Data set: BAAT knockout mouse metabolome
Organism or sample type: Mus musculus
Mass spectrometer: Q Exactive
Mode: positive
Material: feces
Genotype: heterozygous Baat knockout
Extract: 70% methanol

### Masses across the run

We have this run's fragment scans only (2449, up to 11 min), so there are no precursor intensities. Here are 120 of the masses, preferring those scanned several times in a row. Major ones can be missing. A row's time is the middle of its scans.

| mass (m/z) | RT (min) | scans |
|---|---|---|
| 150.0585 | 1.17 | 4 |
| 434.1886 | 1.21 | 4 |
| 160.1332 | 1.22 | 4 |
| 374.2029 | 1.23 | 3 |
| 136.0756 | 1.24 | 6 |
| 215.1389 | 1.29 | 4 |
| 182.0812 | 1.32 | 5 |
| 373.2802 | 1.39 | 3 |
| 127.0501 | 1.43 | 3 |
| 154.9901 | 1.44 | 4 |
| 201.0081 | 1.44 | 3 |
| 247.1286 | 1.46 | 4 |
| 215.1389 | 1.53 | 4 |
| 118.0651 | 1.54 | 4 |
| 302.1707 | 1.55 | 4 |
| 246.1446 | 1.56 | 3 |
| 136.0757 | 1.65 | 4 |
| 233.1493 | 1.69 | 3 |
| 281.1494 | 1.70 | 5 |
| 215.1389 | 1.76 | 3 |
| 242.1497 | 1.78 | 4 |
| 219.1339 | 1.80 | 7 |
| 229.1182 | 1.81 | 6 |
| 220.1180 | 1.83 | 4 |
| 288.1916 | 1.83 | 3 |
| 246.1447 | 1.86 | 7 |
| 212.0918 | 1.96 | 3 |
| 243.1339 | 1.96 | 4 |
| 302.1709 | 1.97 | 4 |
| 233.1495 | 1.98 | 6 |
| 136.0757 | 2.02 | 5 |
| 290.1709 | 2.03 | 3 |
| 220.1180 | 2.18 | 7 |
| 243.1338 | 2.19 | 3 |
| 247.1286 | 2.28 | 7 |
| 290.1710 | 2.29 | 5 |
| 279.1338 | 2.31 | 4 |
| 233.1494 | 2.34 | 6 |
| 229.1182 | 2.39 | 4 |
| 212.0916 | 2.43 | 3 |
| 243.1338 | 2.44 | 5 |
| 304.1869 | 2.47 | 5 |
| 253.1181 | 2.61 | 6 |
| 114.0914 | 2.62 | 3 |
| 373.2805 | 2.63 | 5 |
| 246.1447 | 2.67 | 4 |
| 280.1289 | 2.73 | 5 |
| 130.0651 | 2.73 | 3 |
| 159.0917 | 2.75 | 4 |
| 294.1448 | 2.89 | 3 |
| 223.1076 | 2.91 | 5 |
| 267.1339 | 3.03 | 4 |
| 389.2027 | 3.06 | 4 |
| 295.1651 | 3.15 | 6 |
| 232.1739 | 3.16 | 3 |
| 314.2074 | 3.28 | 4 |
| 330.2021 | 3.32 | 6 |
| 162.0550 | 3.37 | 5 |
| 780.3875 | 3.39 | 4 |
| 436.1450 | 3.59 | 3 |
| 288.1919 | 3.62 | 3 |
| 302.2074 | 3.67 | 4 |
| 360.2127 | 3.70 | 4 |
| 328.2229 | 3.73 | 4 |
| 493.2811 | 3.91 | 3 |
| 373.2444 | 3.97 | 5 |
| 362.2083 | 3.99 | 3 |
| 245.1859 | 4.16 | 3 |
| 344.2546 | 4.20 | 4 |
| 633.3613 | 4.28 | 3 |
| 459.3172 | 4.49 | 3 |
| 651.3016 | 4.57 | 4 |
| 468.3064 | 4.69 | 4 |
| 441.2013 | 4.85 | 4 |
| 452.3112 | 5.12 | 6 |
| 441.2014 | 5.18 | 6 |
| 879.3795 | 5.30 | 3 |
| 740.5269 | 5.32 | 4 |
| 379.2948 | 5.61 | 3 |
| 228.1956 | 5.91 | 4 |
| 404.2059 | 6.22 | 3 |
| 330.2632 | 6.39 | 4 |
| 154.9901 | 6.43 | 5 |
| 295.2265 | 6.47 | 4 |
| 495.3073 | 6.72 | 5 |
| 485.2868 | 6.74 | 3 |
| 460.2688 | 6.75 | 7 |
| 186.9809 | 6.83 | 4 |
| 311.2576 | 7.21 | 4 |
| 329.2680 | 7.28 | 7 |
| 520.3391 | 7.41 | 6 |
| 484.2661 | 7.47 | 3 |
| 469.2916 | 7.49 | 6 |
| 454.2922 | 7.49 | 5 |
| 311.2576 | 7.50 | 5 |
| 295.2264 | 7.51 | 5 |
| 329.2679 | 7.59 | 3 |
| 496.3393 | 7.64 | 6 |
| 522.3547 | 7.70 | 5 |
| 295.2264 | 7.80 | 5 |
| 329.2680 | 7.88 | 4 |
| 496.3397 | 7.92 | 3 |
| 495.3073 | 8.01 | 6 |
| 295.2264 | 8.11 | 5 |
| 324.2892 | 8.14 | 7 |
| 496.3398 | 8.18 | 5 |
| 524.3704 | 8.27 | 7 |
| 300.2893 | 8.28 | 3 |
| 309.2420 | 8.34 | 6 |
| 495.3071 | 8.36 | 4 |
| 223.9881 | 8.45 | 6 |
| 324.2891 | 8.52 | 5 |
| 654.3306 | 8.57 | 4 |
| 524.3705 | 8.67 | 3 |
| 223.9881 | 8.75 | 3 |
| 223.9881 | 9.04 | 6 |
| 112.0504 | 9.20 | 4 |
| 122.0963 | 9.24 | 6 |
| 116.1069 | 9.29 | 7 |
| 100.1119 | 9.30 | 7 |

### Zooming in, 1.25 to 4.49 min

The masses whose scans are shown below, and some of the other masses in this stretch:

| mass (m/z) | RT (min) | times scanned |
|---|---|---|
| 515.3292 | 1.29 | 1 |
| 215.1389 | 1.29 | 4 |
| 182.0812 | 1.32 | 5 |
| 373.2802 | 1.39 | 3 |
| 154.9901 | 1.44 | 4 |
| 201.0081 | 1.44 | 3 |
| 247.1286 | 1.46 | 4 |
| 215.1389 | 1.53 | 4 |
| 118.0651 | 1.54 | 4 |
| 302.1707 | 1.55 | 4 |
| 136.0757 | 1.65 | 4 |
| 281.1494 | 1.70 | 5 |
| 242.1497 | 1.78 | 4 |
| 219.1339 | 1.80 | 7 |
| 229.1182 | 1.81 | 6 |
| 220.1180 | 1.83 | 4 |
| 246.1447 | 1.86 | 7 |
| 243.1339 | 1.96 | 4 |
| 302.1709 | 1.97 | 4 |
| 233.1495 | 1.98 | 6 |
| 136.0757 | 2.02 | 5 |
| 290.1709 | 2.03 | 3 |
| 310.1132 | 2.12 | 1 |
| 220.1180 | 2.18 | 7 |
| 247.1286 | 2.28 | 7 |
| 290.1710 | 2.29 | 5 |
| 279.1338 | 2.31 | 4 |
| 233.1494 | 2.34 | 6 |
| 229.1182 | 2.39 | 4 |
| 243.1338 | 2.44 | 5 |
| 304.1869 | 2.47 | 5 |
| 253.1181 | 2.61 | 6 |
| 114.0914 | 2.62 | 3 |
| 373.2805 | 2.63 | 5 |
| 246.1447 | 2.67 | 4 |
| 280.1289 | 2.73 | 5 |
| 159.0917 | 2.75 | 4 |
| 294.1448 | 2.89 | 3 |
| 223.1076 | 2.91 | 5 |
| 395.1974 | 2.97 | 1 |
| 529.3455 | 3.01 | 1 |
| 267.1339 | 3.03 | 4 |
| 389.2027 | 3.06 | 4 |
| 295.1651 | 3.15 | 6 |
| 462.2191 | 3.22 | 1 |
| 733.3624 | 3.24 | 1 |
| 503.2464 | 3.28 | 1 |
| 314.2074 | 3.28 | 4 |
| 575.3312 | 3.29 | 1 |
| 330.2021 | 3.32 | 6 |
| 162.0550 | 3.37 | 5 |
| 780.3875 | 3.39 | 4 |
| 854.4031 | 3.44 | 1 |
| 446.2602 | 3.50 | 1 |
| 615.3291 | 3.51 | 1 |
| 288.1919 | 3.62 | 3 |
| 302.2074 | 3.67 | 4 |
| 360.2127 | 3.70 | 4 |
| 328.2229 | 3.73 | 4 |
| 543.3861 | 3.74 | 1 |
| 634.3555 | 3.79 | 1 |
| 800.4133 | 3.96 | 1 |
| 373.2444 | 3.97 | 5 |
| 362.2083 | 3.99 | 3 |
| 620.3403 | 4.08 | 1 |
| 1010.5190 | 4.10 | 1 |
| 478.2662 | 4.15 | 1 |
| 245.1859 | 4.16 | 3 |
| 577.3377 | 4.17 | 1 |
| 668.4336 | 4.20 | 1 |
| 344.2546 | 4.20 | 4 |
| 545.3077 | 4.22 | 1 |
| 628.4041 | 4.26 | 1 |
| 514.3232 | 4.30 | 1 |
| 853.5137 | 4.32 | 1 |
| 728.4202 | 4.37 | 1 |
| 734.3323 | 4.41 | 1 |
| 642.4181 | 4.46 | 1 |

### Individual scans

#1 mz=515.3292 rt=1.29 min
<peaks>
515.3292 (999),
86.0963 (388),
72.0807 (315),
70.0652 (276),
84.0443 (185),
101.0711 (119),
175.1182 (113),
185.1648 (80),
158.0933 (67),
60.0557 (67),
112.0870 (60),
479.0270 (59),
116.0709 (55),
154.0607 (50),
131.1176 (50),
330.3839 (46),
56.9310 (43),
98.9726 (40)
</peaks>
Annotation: C22H43N8O6+; most likely C22H42N8O6 as [M+H]+. No structure assigned. Likely class: Polypeptides.
Assigned peaks:
70.0652: C4H8N+
72.0807: C4H10N+
84.0443: C4H6NO+
86.0963: C5H12N+
101.0711: C4H9N2O+
112.0870: C5H10N3+
116.0709: C5H10NO2+
131.1176: C6H15N2O+
154.0607: C6H8N3O2+
175.1182: C6H15N4O2+
185.1648: C10H21N2O+
515.3292: C22H43N8O6+ (precursor)

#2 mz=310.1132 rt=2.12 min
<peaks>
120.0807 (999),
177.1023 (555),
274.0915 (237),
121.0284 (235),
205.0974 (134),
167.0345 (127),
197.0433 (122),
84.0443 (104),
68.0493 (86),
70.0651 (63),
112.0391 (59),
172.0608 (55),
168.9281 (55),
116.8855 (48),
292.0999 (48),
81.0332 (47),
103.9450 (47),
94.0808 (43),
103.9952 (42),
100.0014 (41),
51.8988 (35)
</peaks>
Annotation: C11H20NO9+; most likely C11H19NO9 as [M+H]+. No structure assigned. Likely class: Organooxygen compounds.
Assigned peaks:
68.0493: C4H6N+
70.0651: C4H8N+
81.0332: C5H5O+
84.0443: C4H6NO+
112.0391: C5H6NO2+
120.0807: C8H10N+
121.0284: C7H5O2+
167.0345: C8H7O4+
172.0608: C7H10NO4+
197.0433: C9H9O5+
274.0915: C11H16NO7+
Chance of each structure for C11H19NO9 [M+H]+:
Aceneuramic acid, CC(=O)NC(C(O)CC(=O)C(=O)O)C(O)C(O)C(O)CO (0.26)
N-acetylneuraminate, CC(=O)NC1C(O)CC(O)(C(=O)O)OC1C(O)C(O)CO (0.23)
CC(=O)NC(O)(CC(=O)C(=O)O)CC(O)C(O)C(O)CO (0.04)
CC(=O)NC(C(O)C(O)CO)C1OC(O)(C(=O)O)CC1O (0.04)
CC(=O)NC1C(C(=O)O)OC(C(O)C(O)CO)C(O)C1O (0.04)
not listed (0.39)

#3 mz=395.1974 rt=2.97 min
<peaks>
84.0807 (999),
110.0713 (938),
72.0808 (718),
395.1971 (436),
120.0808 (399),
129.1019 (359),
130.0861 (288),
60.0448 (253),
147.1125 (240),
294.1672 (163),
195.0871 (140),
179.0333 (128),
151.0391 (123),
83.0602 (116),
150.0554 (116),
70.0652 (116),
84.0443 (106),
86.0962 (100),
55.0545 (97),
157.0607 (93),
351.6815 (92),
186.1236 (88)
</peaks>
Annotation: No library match. No formula scored well. By mass alone: 157.0607 C6H9N2O3+, 147.1125 C6H15N2O2+, 130.0861 C6H12NO2+, 129.1019 C6H13N2O+, 120.0808 C8H10N+, 110.0713 C5H8N3+, 86.0962 C5H12N+, 84.0807 C5H10N+, 84.0443 C4H6NO+, 83.0602 C4H7N2+, 72.0808 C4H10N+, 70.0652 C4H8N+, 60.0448 C2H6NO+, 55.0545 C4H7+.

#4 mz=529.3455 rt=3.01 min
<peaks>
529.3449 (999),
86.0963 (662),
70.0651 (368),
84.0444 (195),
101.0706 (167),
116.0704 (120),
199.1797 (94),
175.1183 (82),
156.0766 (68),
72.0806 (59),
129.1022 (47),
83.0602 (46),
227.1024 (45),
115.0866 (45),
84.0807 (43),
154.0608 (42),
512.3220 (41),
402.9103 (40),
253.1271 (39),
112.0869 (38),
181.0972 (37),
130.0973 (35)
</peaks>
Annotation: C23H45N8O6+; most likely C23H44N8O6 as [M+H]+. No structure assigned. Likely class: Polypeptides.
Assigned peaks:
70.0651: C4H8N+
72.0806: C4H10N+
83.0602: C4H7N2+
84.0444: C4H6NO+
84.0807: C5H10N+
86.0963: C5H12N+
101.0706: C4H9N2O+
112.0869: C5H10N3+
115.0866: C5H11N2O+
116.0704: C5H10NO2+
129.1022: C6H13N2O+
130.0973: C5H12N3O+
154.0608: C6H8N3O2+
156.0766: C6H10N3O2+
175.1183: C6H15N4O2+
181.0972: C9H13N2O2+
199.1797: C11H23N2O+
227.1024: C10H15N2O4+
529.3449: C23H45N8O6+ (precursor)

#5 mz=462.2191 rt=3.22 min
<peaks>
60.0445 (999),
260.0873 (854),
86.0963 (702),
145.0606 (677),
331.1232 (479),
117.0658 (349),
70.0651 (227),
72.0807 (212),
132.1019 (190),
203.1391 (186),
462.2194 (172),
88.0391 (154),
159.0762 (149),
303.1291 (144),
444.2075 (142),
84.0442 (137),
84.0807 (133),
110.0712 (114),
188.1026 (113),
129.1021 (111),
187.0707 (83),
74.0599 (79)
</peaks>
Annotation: C18H32N5O9+; most likely C18H31N5O9 as [M+H]+. No structure assigned. Likely class: Carboxylic acids and derivatives.
Assigned peaks:
60.0445: C2H6NO+
70.0651: C4H8N+
72.0807: C4H10N+
74.0599: C3H8NO+
84.0442: C4H6NO+
84.0807: C5H10N+
86.0963: C5H12N+
88.0391: C3H6NO2+
110.0712: C5H8N3+
117.0658: C4H9N2O2+
129.1021: C6H13N2O+
132.1019: C6H14NO2+
145.0606: C5H9N2O3+
159.0762: C6H11N2O3+
187.0707: C7H11N2O4+
188.1026: C7H14N3O3+
203.1391: C9H19N2O3+
260.0873: C9H14N3O6+
303.1291: C11H19N4O6+
444.2075: C18H30N5O8+
462.2194: C18H32N5O9+ (precursor)

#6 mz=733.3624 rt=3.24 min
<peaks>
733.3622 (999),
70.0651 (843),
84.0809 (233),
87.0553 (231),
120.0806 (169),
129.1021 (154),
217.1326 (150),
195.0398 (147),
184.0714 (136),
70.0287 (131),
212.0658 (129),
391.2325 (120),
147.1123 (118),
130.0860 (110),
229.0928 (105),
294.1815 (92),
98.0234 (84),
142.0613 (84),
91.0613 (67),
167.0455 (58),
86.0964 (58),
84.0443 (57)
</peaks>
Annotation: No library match. No formula scored well. By mass alone: 147.1123 C6H15N2O2+, 142.0613 C5H8N3O2+, 130.0860 C6H12NO2+, 129.1021 C6H13N2O+, 120.0806 C8H10N+, 98.0234 C4H4NO2+, 87.0553 C3H7N2O+, 86.0964 C5H12N+, 84.0809 C5H10N+, 84.0443 C4H6NO+, 70.0651 C4H8N+, 70.0287 C3H4NO+.

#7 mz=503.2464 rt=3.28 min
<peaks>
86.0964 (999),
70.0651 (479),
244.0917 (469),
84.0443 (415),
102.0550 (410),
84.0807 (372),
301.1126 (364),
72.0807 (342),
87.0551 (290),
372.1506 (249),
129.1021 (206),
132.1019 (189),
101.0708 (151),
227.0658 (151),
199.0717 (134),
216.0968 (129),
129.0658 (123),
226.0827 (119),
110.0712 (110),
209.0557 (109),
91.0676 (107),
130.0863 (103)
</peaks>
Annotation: C20H35N6O9+; most likely C20H34N6O9 as [M+H]+. No structure assigned. A better scan would help confirm this.
Assigned peaks:
70.0651: C4H8N+
72.0807: C4H10N+
84.0443: C4H6NO+
84.0807: C5H10N+
86.0964: C5H12N+
87.0551: C3H7N2O+
101.0708: C4H9N2O+
102.0550: C4H8NO2+
110.0712: C5H8N3+
129.0658: C5H9N2O2+
129.1021: C6H13N2O+
130.0863: C6H12NO2+
132.1019: C6H14NO2+
209.0557: C9H9N2O4+
216.0968: C8H14N3O4+
226.0827: C9H12N3O4+
227.0658: C9H11N2O5+
244.0917: C9H14N3O5+
372.1506: C14H22N5O7+

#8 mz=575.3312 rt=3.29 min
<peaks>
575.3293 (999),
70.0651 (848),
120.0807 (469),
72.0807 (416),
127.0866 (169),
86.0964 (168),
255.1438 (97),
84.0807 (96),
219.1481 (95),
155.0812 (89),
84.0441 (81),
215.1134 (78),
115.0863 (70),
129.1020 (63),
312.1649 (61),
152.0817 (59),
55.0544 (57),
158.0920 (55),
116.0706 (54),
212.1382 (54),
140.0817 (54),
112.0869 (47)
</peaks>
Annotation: C27H43N8O6+; most likely C27H42N8O6 as [M+H]+. No structure assigned.
Assigned peaks:
55.0544: C4H7+
70.0651: C4H8N+
72.0807: C4H10N+
84.0441: C4H6NO+
84.0807: C5H10N+
86.0964: C5H12N+
112.0869: C5H10N3+
115.0863: C5H11N2O+
116.0706: C5H10NO2+
120.0807: C8H10N+
127.0866: C6H11N2O+
129.1020: C6H13N2O+
140.0817: C6H10N3O+
152.0817: C7H10N3O+
155.0812: C7H11N2O2+
158.0920: C6H12N3O2+
215.1134: C8H15N4O3+
255.1438: C9H17N7O2+•
575.3293: C27H43N8O6+ (precursor)

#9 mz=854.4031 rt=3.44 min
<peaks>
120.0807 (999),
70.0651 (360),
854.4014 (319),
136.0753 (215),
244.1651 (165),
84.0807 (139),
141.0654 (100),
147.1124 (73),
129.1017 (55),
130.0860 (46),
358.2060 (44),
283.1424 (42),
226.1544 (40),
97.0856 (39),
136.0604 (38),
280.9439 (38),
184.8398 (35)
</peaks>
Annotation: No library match. No formula scored well. By mass alone: 147.1124 C6H15N2O2+, 141.0654 C6H9N2O2+, 136.0753 C8H10NO+, 129.1017 C6H13N2O+, 120.0807 C8H10N+, 84.0807 C5H10N+, 70.0651 C4H8N+.

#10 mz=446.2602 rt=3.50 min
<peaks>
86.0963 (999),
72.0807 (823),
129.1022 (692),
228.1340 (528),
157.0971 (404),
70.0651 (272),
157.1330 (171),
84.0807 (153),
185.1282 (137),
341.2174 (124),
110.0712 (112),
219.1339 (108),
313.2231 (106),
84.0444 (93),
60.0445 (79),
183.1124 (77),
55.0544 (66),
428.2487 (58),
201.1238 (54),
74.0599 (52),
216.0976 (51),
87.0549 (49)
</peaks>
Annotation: C19H36N5O7+; most likely C19H35N5O7 as [M+H]+. No structure assigned.
Assigned peaks:
55.0544: C4H7+
60.0445: C2H6NO+
70.0651: C4H8N+
72.0807: C4H10N+
74.0599: C3H8NO+
84.0444: C4H6NO+
84.0807: C5H10N+
86.0963: C5H12N+
87.0549: C3H7N2O+
110.0712: C5H8N3+
129.1022: C6H13N2O+
157.0971: C7H13N2O2+
157.1330: C8H17N2O+
183.1124: C9H15N2O2+
185.1282: C9H17N2O2+
201.1238: C9H17N2O3+
216.0976: C8H14N3O4+
219.1339: C9H19N2O4+
228.1340: C10H18N3O3+
313.2231: C15H29N4O3+
341.2174: C16H29N4O4+
428.2487: C19H34N5O6+

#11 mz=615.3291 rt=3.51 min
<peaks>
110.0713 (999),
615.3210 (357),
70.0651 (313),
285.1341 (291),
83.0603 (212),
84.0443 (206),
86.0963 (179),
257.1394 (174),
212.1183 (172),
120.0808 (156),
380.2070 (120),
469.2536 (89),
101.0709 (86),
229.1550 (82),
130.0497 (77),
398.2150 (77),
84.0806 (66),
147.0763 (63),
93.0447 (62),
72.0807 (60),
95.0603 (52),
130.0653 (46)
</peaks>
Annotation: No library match. Candidate ion formulas, none certain: C34H43N6O5+ 0.10. By mass alone: 147.0763 C5H11N2O3+, 130.0497 C5H8NO3+, 120.0808 C8H10N+, 110.0713 C5H8N3+, 101.0709 C4H9N2O+, 95.0603 C5H7N2+, 93.0447 C5H5N2+, 86.0963 C5H12N+, 84.0806 C5H10N+, 84.0443 C4H6NO+, 83.0603 C4H7N2+, 72.0807 C4H10N+, 70.0651 C4H8N+.

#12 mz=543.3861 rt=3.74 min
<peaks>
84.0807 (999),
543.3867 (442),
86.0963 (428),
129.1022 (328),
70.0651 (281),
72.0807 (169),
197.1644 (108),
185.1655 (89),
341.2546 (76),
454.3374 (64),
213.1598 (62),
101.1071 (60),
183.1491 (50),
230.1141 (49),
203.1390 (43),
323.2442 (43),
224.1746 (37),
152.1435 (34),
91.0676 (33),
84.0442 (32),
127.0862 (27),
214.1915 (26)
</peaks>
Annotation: C26H51N6O6+; most likely C26H50N6O6 as [M+H]+. No structure assigned.
Assigned peaks:
70.0651: C4H8N+
72.0807: C4H10N+
84.0807: C5H10N+
86.0963: C5H12N+
101.1071: C5H13N2+
129.1022: C6H13N2O+
183.1491: C10H19N2O+
185.1655: C10H21N2O+
197.1644: C11H21N2O+
203.1390: C9H19N2O3+
213.1598: C11H21N2O2+
230.1141: C9H16N3O4+
323.2442: C17H31N4O2+
341.2546: C17H33N4O3+
454.3374: C23H44N5O4+
543.3867: C26H51N6O6+ (precursor)

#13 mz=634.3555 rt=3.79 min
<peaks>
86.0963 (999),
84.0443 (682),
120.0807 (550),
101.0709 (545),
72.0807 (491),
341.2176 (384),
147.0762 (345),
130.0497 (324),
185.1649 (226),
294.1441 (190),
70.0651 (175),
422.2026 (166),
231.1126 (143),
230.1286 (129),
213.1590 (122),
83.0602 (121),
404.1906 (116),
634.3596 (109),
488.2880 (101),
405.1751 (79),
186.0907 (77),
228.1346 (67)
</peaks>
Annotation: C30H48N7O8+; most likely C30H47N7O8 as [M+H]+. No structure assigned. Likely class: Polypeptides.
Assigned peaks:
70.0651: C4H8N+
72.0807: C4H10N+
83.0602: C4H7N2+
84.0443: C4H6NO+
86.0963: C5H12N+
101.0709: C4H9N2O+
120.0807: C8H10N+
130.0497: C5H8NO3+
147.0762: C5H11N2O3+
185.1649: C10H21N2O+
186.0907: C12H12NO+
213.1590: C11H21N2O2+
228.1346: C10H18N3O3+
230.1286: C13H16N3O+
231.1126: C13H15N2O2+
294.1441: C14H20N3O4+
404.1906: C16H28N4O8+•
422.2026: C19H28N5O6+
634.3596: C30H48N7O8+ (precursor)
Chance of each structure for C30H47N7O8 [M+H]+:
CCC(C)C(N)C(=O)NC(C(=O)NC(CCC(N)=O)C(=O)NC(Cc1ccccc1)C(=O)NC(CCC(N)=O)C(=O)O)C(C)C (in silico) (0.21)
not listed (0.79)

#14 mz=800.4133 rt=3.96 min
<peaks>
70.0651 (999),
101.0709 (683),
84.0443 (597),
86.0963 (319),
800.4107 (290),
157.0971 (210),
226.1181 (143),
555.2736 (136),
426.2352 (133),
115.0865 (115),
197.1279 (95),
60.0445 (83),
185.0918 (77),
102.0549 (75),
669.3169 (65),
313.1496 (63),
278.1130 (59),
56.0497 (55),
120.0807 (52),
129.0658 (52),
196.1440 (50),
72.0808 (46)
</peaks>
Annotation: C34H58N9O13+; most likely C34H57N9O13 as [M+H]+. No structure assigned.
Assigned peaks:
56.0497: C3H6N+
60.0445: C2H6NO+
70.0651: C4H8N+
72.0808: C4H10N+
84.0443: C4H6NO+
86.0963: C5H12N+
101.0709: C4H9N2O+
102.0549: C4H8NO2+
115.0865: C5H11N2O+
120.0807: C8H10N+
129.0658: C5H9N2O2+
157.0971: C7H13N2O2+
185.0918: C8H13N2O3+
196.1440: C10H18N3O+
197.1279: C10H17N2O2+
226.1181: C10H16N3O3+
278.1130: C13H16N3O4+
800.4107: C34H58N9O13+ (precursor)

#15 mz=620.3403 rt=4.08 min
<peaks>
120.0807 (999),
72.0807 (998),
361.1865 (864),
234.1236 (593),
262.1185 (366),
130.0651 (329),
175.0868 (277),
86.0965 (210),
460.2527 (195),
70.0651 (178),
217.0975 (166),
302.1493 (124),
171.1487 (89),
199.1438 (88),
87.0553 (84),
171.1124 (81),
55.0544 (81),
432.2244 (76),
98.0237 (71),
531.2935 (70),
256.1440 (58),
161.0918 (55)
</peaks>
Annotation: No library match. No formula scored well. By mass alone: 171.1124 C8H15N2O2+, 161.0918 C6H13N2O3+, 130.0651 C9H8N+, 120.0807 C8H10N+, 98.0237 C4H4NO2+, 87.0553 C3H7N2O+, 86.0965 C5H12N+, 72.0807 C4H10N+, 70.0651 C4H8N+, 55.0544 C4H7+.

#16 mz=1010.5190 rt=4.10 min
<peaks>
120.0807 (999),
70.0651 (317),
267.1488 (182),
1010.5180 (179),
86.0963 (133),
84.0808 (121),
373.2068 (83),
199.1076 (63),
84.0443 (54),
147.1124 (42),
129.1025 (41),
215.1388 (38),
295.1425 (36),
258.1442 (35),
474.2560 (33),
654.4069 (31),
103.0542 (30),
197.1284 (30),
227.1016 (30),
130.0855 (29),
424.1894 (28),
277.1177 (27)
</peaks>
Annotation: C49H72N9O14+; most likely C49H71N9O14 as [M+H]+. No structure assigned. Likely class: Carboxylic acids and derivatives.
Assigned peaks:
70.0651: C4H8N+
84.0443: C4H6NO+
84.0808: C5H10N+
86.0963: C5H12N+
120.0807: C8H10N+
129.1025: C6H13N2O+
147.1124: C6H15N2O2+
199.1076: C9H15N2O3+
267.1488: C17H19N2O+
1010.5180: C49H72N9O14+ (precursor)

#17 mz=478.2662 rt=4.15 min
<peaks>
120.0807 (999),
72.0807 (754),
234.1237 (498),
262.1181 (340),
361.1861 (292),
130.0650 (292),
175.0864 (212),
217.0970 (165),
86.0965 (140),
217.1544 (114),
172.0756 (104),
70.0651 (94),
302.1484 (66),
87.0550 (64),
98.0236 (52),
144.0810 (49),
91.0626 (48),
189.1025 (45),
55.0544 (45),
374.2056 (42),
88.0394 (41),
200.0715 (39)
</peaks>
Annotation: C23H36N5O6+; most likely C23H35N5O6 as [M+H]+. No structure assigned. Likely class: Polypeptides.
Assigned peaks:
55.0544: C4H7+
70.0651: C4H8N+
72.0807: C4H10N+
86.0965: C5H12N+
87.0550: C3H7N2O+
88.0394: C3H6NO2+
98.0236: C4H4NO2+
120.0807: C8H10N+
130.0650: C9H8N+
144.0810: C10H10N+
172.0756: C11H10NO+
175.0864: C10H11N2O+
189.1025: C11H13N2O+
217.0970: C12H13N2O2+
217.1544: C10H21N2O3+
234.1237: C12H16N3O2+
262.1181: C13H16N3O3+
361.1861: C18H25N4O4+
Chance of each structure for C23H35N5O6 [M+H]+:
CC(C)C(NC(=O)C(NC(=O)C(Cc1ccccc1)NC(=O)C(N)CC(N)=O)C(C)C)C(=O)O (in silico) (0.22)
not listed (0.78)

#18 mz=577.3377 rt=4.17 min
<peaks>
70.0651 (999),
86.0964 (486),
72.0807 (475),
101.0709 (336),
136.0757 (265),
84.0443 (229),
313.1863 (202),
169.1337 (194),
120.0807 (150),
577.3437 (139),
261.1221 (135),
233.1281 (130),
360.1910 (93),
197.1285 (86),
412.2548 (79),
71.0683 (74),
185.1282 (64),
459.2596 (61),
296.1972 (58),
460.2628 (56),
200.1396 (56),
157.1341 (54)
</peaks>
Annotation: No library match. Candidate ion formulas, none certain: C33H45N4O5+ 0.12. By mass alone: 169.1337 C9H17N2O+, 136.0757 C8H10NO+, 120.0807 C8H10N+, 101.0709 C4H9N2O+, 86.0964 C5H12N+, 84.0443 C4H6NO+, 72.0807 C4H10N+, 70.0651 C4H8N+.

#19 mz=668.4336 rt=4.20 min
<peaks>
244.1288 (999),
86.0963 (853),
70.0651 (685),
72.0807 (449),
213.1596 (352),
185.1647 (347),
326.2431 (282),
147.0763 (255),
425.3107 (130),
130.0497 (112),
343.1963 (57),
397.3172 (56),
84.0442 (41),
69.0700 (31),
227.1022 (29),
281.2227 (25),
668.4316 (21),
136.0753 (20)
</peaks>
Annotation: C32H58N7O8+; most likely C32H57N7O8 as [M+H]+. No structure assigned.
Assigned peaks:
70.0651: C4H8N+
72.0807: C4H10N+
84.0442: C4H6NO+
86.0963: C5H12N+
130.0497: C5H8NO3+
147.0763: C5H11N2O3+
185.1647: C10H21N2O+
213.1596: C11H21N2O2+
244.1288: C10H18N3O4+
326.2431: C17H32N3O3+
343.1963: C15H27N4O5+
397.3172: C21H41N4O3+
668.4316: C32H58N7O8+ (precursor)

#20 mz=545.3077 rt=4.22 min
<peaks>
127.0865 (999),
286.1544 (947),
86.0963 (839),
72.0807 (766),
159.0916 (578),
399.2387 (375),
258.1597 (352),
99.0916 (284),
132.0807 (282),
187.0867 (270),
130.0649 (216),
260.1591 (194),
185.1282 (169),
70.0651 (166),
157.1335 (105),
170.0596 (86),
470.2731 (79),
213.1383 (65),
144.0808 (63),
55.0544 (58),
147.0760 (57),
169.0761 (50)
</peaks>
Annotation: C27H41N6O6+; most likely C27H40N6O6 as [M+H]+. No structure assigned. Likely class: Polypeptides.
Assigned peaks:
55.0544: C4H7+
70.0651: C4H8N+
72.0807: C4H10N+
86.0963: C5H12N+
99.0916: C5H11N2+
127.0865: C6H11N2O+
130.0649: C9H8N+
132.0807: C9H10N+
144.0808: C10H10N+
147.0760: C5H11N2O3+
157.1335: C8H17N2O+
159.0916: C10H11N2+
169.0761: C11H9N2+
170.0596: C11H8NO+
185.1282: C9H17N2O2+
187.0867: C11H11N2O+
213.1383: C14H17N2+
258.1597: C15H20N3O+
286.1544: C16H20N3O2+
399.2387: C22H31N4O3+

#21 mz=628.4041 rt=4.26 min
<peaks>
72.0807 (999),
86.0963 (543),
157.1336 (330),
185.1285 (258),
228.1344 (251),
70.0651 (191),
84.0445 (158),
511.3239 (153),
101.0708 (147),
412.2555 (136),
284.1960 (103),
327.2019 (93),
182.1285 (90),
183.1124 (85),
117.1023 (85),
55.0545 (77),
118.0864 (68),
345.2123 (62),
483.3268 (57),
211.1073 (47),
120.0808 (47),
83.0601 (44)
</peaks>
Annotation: C29H54N7O8+; most likely C29H53N7O8 as [M+H]+. No structure assigned. Likely class: Carboxylic acids and derivatives.
Assigned peaks:
55.0545: C4H7+
70.0651: C4H8N+
72.0807: C4H10N+
83.0601: C4H7N2+
84.0445: C4H6NO+
86.0963: C5H12N+
101.0708: C4H9N2O+
117.1023: C5H13N2O+
118.0864: C5H12NO2+
120.0808: C8H10N+
157.1336: C8H17N2O+
182.1285: C9H16N3O+
183.1124: C9H15N2O2+
185.1285: C9H17N2O2+
211.1073: C10H15N2O3+
228.1344: C10H18N3O3+
284.1960: C14H26N3O3+
345.2123: C15H29N4O5+
412.2555: C19H34N5O5+
483.3268: C23H43N6O5+
511.3239: C24H43N6O6+

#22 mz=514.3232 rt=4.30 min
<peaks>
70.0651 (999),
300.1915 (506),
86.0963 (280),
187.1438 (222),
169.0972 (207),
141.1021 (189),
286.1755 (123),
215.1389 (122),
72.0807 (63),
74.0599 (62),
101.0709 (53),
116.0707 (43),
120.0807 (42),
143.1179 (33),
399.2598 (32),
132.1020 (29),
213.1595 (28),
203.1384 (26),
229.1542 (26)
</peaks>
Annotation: C24H44N5O7+; most likely C24H43N5O7 as [M+H]+. No structure assigned. Likely class: Polypeptides.
Assigned peaks:
70.0651: C4H8N+
72.0807: C4H10N+
74.0599: C3H8NO+
86.0963: C5H12N+
101.0709: C4H9N2O+
116.0707: C5H10NO2+
120.0807: C8H10N+
141.1021: C7H13N2O+
169.0972: C8H13N2O2+
187.1438: C9H19N2O2+
215.1389: C10H19N2O3+
286.1755: C13H24N3O4+
300.1915: C14H26N3O4+

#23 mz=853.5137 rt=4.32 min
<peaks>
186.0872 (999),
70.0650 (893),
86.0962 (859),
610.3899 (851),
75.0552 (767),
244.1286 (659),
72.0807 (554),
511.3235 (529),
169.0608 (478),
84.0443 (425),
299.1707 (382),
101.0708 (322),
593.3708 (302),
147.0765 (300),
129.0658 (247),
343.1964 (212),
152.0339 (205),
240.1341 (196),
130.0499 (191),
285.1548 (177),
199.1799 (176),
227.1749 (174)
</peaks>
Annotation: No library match. No formula scored well. By mass alone: 169.0608 C7H9N2O3+, 147.0765 C5H11N2O3+, 130.0499 C5H8NO3+, 129.0658 C5H9N2O2+, 101.0708 C4H9N2O+, 86.0962 C5H12N+, 84.0443 C4H6NO+, 75.0552 C2H7N2O+, 72.0807 C4H10N+, 70.0650 C4H8N+.

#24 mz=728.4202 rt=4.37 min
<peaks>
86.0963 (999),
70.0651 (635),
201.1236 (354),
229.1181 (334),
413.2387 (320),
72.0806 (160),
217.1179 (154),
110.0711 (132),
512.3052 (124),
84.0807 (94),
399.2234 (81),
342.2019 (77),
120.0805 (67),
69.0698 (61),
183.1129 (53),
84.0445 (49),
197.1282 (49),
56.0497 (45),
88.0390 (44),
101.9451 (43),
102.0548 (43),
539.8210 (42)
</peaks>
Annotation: C33H58N7O11+; most likely C33H57N7O11 as [M+H]+. No structure assigned. Likely class: Polypeptides.
Assigned peaks:
56.0497: C3H6N+
69.0698: C5H9+
70.0651: C4H8N+
72.0806: C4H10N+
84.0445: C4H6NO+
84.0807: C5H10N+
86.0963: C5H12N+
88.0390: C3H6NO2+
102.0548: C4H8NO2+
110.0711: C5H8N3+
120.0805: C8H10N+
183.1129: C9H15N2O2+
197.1282: C10H17N2O2+
201.1236: C9H17N2O3+
217.1179: C9H17N2O4+
229.1181: C10H17N2O4+
342.2019: C16H28N3O5+

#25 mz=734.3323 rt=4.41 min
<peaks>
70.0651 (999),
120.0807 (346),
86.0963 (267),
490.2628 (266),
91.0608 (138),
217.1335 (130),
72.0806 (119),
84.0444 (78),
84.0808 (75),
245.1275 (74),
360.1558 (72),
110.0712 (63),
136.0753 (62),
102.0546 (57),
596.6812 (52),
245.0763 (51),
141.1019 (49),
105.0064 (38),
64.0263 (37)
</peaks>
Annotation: C33H48N7O12+; most likely C33H47N7O12 as [M+H]+. No structure assigned. Likely class: Polypeptides.
Assigned peaks:
70.0651: C4H8N+
72.0806: C4H10N+
84.0444: C4H6NO+
84.0808: C5H10N+
86.0963: C5H12N+
102.0546: C4H8NO2+
110.0712: C5H8N3+
120.0807: C8H10N+
136.0753: C8H10NO+
141.1019: C7H13N2O+
217.1335: C13H17N2O+
245.0763: C9H13N2O6+
245.1275: C14H17N2O2+

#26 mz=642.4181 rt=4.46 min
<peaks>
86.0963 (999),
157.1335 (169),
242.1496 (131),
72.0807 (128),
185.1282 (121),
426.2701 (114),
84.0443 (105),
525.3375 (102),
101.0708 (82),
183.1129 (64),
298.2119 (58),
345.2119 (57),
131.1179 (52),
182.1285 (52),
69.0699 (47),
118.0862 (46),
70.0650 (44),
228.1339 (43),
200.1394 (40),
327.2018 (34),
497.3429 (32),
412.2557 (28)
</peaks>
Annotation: C30H56N7O8+; most likely C30H55N7O8 as [M+H]+. No structure assigned.
Assigned peaks:
69.0699: C5H9+
70.0650: C4H8N+
72.0807: C4H10N+
84.0443: C4H6NO+
86.0963: C5H12N+
101.0708: C4H9N2O+
118.0862: C5H12NO2+
131.1179: C6H15N2O+
157.1335: C8H17N2O+
182.1285: C9H16N3O+
183.1129: C9H15N2O2+
185.1282: C9H17N2O2+
200.1394: C9H18N3O2+
228.1339: C10H18N3O3+
242.1496: C11H20N3O3+
298.2119: C15H28N3O3+
345.2119: C15H29N4O5+
426.2701: C20H36N5O5+
525.3375: C25H45N6O6+

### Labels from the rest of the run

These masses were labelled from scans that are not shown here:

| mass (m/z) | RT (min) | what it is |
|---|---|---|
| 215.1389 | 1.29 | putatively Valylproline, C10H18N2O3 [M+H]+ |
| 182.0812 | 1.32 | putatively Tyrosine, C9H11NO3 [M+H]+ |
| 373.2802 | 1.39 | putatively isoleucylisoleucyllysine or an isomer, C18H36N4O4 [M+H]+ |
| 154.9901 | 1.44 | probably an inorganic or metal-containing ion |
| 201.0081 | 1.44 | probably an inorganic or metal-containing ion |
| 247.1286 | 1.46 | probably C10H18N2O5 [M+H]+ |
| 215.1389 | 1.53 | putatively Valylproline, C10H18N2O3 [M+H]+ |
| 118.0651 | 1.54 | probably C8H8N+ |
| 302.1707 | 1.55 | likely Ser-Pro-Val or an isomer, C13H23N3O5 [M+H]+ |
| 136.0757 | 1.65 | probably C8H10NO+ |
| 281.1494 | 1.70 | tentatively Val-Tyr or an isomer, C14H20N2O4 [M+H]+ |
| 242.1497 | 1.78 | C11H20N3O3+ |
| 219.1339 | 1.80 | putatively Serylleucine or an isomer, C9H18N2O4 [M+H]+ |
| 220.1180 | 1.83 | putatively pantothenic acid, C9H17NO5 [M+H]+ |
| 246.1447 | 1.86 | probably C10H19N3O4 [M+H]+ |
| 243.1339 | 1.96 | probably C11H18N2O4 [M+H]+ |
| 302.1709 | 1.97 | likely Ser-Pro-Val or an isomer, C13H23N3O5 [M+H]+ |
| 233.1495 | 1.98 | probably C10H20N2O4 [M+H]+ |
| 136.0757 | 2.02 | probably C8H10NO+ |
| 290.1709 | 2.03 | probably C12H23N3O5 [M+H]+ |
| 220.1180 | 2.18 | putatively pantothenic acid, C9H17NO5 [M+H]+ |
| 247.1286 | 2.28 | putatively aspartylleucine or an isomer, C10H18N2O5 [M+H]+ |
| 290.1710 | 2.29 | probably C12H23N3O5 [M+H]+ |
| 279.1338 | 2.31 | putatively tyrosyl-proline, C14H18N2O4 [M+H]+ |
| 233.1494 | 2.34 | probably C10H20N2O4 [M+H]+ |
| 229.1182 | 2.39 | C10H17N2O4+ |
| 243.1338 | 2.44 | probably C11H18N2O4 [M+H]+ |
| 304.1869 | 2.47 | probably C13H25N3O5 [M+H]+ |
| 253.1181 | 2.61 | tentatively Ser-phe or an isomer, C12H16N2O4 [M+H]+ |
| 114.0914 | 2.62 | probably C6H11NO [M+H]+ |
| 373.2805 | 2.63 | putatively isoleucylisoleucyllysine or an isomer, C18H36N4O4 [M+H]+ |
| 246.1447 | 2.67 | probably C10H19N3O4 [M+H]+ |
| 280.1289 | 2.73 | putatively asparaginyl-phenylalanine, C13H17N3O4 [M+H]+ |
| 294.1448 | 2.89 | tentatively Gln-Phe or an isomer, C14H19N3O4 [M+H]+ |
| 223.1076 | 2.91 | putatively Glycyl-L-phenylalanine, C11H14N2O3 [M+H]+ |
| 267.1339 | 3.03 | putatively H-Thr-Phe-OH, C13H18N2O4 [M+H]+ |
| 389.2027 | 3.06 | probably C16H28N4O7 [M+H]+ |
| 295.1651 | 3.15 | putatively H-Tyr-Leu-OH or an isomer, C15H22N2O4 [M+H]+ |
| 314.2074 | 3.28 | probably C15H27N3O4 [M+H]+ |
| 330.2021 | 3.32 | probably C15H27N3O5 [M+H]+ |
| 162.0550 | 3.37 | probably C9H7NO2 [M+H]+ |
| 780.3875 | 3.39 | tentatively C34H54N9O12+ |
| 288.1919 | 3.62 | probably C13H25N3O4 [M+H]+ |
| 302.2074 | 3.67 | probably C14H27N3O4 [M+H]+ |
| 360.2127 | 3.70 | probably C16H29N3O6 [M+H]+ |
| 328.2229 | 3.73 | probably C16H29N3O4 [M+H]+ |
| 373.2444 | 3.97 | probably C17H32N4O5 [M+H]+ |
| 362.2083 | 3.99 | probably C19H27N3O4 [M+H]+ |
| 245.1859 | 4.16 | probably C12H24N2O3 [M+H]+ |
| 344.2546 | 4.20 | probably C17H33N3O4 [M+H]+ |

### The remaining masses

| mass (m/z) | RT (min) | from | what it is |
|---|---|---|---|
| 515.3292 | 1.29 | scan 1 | probably C22H42N8O6 [M+H]+ |
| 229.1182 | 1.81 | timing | probably [M+H-NH3]+ of the molecule that gives 246.1447 (C10H19N3O4) |
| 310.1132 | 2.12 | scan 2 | probably C11H19NO9 [M+H]+ |
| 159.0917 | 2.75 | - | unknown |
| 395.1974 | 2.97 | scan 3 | unknown |
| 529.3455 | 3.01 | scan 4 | probably C23H44N8O6 [M+H]+ |
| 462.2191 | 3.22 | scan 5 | probably C18H31N5O9 [M+H]+ |
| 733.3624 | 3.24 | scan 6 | unknown |
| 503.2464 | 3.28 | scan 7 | probably C20H34N6O9 [M+H]+ |
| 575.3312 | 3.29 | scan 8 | probably C27H42N8O6 [M+H]+ |
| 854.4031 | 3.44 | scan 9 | unknown |
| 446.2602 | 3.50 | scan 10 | probably C19H35N5O7 [M+H]+ |
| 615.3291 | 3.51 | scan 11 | unknown |
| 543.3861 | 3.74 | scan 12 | probably C26H50N6O6 [M+H]+ |
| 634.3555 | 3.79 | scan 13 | probably C30H47N7O8 [M+H]+ |
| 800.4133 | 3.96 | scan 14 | probably C34H57N9O13 [M+H]+ |
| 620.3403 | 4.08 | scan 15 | unknown |
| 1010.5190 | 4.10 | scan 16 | probably C49H71N9O14 [M+H]+ |
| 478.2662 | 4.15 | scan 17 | probably C23H35N5O6 [M+H]+ |
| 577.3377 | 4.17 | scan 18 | unknown |
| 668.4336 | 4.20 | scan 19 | probably C32H57N7O8 [M+H]+ |
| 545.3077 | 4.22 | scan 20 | probably C27H40N6O6 [M+H]+ |
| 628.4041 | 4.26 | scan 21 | probably C29H53N7O8 [M+H]+ |
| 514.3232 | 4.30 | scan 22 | probably C24H43N5O7 [M+H]+ |
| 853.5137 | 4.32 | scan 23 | unknown |
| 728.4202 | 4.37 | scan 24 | probably C33H57N7O11 [M+H]+ |
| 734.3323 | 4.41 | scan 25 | probably C33H47N7O12 [M+H]+ |
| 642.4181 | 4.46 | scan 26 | probably C30H55N7O8 [M+H]+ |

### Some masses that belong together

- At 1.86 min, 2 masses probably come from one molecule, C10H19N3O4: 246.1447 [M+H]+ and 229.1182 [M+H-NH3]+.